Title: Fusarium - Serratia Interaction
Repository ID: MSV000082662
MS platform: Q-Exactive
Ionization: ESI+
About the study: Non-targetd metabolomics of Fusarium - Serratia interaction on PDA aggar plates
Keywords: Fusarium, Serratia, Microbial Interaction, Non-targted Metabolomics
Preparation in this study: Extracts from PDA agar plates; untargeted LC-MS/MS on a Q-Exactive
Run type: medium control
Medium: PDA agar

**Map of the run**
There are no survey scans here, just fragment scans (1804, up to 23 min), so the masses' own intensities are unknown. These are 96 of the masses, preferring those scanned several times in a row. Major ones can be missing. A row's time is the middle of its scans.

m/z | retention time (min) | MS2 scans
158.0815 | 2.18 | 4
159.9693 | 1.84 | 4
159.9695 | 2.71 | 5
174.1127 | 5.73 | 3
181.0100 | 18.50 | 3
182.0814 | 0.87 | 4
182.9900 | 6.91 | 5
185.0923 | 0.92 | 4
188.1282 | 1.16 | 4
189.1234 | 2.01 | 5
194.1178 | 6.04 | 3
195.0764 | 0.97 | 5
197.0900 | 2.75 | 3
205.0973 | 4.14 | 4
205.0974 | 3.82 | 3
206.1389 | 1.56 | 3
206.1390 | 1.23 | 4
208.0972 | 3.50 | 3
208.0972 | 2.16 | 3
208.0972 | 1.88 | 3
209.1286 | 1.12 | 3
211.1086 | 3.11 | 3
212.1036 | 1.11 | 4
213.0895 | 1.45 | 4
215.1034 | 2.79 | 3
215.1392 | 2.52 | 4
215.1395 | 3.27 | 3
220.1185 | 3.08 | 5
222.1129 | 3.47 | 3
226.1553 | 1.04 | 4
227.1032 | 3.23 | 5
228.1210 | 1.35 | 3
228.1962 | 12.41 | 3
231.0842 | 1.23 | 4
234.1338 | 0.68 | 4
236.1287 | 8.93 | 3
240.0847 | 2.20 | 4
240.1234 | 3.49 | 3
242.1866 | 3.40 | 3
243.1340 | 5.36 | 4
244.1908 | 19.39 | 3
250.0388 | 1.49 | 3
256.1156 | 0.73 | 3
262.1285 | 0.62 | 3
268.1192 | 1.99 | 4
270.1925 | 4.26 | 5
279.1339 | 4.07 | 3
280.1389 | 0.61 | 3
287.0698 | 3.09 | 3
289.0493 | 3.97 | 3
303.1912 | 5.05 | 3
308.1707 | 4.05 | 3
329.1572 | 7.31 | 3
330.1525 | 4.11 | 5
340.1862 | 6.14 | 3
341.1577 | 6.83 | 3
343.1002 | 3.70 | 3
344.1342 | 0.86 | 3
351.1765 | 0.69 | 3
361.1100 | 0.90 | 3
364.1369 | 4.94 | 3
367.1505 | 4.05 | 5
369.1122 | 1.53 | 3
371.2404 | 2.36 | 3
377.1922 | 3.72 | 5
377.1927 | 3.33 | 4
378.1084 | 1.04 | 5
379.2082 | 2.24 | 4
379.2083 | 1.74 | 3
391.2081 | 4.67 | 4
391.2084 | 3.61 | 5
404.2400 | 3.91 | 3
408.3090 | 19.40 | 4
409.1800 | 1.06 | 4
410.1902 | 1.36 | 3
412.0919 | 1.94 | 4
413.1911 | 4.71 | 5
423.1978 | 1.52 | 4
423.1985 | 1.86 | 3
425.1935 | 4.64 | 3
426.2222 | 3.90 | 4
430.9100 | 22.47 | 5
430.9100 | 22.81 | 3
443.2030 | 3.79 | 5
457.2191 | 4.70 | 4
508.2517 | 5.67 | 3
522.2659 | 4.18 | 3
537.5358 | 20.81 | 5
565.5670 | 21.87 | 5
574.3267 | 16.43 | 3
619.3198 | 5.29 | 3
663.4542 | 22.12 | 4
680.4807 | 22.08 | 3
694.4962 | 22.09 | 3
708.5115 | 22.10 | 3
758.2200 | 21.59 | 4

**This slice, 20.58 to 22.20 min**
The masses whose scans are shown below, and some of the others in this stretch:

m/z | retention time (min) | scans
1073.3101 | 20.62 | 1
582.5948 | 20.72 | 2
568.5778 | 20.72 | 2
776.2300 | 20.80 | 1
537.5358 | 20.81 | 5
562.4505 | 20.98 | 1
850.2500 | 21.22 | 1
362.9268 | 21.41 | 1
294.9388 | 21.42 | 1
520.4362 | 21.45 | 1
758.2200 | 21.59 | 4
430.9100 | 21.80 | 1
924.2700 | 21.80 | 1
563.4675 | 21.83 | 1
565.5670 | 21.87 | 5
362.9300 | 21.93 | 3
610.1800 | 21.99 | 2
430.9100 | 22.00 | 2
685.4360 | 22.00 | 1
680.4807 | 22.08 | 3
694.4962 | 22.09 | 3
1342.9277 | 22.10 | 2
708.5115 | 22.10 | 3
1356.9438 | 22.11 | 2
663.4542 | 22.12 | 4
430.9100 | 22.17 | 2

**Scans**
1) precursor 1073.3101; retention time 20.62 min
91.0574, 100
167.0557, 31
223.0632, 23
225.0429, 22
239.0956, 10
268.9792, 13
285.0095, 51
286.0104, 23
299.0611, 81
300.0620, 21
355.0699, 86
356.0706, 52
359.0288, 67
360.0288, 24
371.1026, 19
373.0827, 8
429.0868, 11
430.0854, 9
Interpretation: Likely siloxane background ion. Confidence 0.95.

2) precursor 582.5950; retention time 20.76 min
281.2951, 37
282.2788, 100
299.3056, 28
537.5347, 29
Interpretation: Tentatively N-[2-(hexadecanoylamino)ethyl]octadecanamide, CCCCCCCCCCCCCCCCCC(=O)NCCNC(=O)CCCCCCCCCCCCCCC or a related isomer (C36H72N2O2, [M+NH4]+). Confidence 0.65.
Peaks:
- 537.5347 C34H69N2O2+
- 299.3056 C18H39N2O+
- 282.2788 C18H36NO+
- 281.2951 C18H37N2+

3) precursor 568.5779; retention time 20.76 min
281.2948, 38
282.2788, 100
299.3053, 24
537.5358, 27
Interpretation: Tentatively N-[2-(hexadecanoylamino)ethyl]heptadecanamide, CCCCCCCCCCCCCCCCC(=O)NCCNC(=O)CCCCCCCCCCCCCCC or a related isomer (C35H70N2O2, [M+NH4]+). Confidence 0.59.
Peaks:
- 537.5358 C34H69N2O2+
- 299.3053 C18H39N2O+
- 282.2788 C18H36NO+
- 281.2948 C18H37N2+

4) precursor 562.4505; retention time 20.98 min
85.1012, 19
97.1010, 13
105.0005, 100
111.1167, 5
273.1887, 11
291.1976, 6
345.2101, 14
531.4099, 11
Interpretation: Ion C31H64NO5S+, likely [M+NH4]+ of C31H60O5S; structure open. Confidence 0.84. Likely class: Carboxylic acids and derivatives.
Peaks:
- 531.4099 C30H59O5S+
- 291.1976 C15H31O3S+
- 273.1887 C15H29O2S+
- 111.1167 C8H15+
- 105.0005 C3H5O2S+
- 97.1010 C7H13+
- 85.1012 C6H13+

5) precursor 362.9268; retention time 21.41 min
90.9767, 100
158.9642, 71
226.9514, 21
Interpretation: Likely salt cluster ion. Confidence 0.80.

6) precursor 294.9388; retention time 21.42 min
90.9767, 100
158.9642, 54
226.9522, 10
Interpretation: Likely salt cluster ion. Confidence 0.80.

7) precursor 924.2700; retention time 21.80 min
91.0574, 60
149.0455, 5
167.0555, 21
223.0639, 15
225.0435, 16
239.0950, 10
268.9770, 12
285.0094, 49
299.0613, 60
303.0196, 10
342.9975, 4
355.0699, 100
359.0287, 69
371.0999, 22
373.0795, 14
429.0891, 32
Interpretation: Likely siloxane background ion. Confidence 0.95.

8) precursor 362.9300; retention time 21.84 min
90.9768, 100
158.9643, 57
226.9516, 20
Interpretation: Likely salt cluster ion. Confidence 0.97.

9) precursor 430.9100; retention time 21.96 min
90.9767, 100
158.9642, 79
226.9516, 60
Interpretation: Likely salt cluster ion. Confidence 0.80.

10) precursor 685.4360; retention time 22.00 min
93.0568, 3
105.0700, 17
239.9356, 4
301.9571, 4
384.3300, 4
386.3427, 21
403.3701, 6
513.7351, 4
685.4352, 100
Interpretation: Ion formula C42H63NaO4P+; adduct and structure open. This ion alone may not settle the call.

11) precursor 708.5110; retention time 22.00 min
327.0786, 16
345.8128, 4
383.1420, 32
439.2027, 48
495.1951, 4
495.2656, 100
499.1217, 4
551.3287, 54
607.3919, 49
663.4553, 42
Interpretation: Mass differences fit C2H7N to 663.4553. Candidate ion formulas, none certain: C46H66N3O3+ 0.14.

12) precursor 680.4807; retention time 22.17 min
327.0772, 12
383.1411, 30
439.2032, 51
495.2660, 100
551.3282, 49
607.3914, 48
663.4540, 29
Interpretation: [M+NH4]+ of C42H63O4P, probably Tris(2,4-di-tert-butylphenyl)phosphate, CC(C)(C)c1ccc(OP(=O)(Oc2ccc(C(C)(C)C)cc2C(C)(C)C)Oc2ccc(C(C)(C)C)cc2C(C)(C)C)c(C(C)(C)C)c1. Confidence 0.84. Likely class: Organic phosphoric acids and derivatives.
Peaks:
- 663.4540 C42H64O4P+
- 607.3914 C38H56O4P+
- 551.3282 C34H48O4P+
- 495.2660 C30H40O4P+
- 439.2032 C26H32O4P+
- 383.1411 C22H24O4P+
- 327.0772 C18H16O4P+
Ranked candidates for C42H63O4P [M+NH4]+:
- Tris(2,4-di-tert-butylphenyl)phosphate, CC(C)(C)c1ccc(OP(=O)(Oc2ccc(C(C)(C)C)cc2C(C)(C)C)Oc2ccc(C(C)(C)C)cc2C(C)(C)C)c(C(C)(C)C)c1: 84%
- not listed: 16%

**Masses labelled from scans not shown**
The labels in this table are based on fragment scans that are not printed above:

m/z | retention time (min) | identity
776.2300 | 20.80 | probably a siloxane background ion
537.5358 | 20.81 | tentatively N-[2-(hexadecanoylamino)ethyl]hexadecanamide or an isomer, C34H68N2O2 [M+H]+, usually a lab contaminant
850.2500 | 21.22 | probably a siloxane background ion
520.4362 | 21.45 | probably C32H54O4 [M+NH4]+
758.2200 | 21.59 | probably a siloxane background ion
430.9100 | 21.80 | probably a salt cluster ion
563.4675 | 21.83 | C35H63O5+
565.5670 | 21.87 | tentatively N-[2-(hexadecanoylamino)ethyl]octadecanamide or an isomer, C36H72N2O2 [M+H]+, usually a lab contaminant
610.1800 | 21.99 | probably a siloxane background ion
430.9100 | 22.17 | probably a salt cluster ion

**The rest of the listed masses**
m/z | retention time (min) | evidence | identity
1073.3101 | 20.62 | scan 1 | probably a siloxane background ion
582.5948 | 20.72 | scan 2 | tentatively N-[2-(hexadecanoylamino)ethyl]octadecanamide or an isomer, C36H72N2O2 [M+NH4]+, usually a lab contaminant
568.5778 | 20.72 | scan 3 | tentatively N-[2-(hexadecanoylamino)ethyl]heptadecanamide or an isomer, C35H70N2O2 [M+NH4]+, usually a lab contaminant
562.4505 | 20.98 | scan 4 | probably C31H60O5S [M+NH4]+
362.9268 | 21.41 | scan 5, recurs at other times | probably a salt cluster ion (perhaps background, or a peak's tail)
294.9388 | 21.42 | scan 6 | probably a salt cluster ion
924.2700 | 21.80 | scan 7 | probably a siloxane background ion
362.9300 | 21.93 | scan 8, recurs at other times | probably a salt cluster ion (perhaps background, or a peak's tail)
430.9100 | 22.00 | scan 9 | probably a salt cluster ion
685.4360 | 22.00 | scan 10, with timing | probably [M+Na]+ of the molecule that gives 680.4807 (likely Tris(2,4-di-tert-butylphenyl)phosphate), usually a lab contaminant
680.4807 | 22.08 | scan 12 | likely Tris(2,4-di-tert-butylphenyl)phosphate, C42H63O4P [M+NH4]+, usually a lab contaminant
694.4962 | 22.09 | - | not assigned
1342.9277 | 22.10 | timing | probably [2M+NH4]+ of the molecule that gives 680.4807 (likely Tris(2,4-di-tert-butylphenyl)phosphate), usually a lab contaminant
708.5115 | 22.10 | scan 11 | not assigned
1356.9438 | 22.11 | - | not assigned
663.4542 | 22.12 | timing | probably [M+H]+ of the molecule that gives 680.4807 (likely Tris(2,4-di-tert-butylphenyl)phosphate), usually a lab contaminant

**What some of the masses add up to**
- At 22.08 min, 4 masses probably come from one molecule, likely Tris(2,4-di-tert-butylphenyl)phosphate (C42H63O4P), usually a lab contaminant: 680.4807 [M+NH4]+, 663.4542 [M+H]+, 685.4360 [M+Na]+ and 1342.9277 [2M+NH4]+.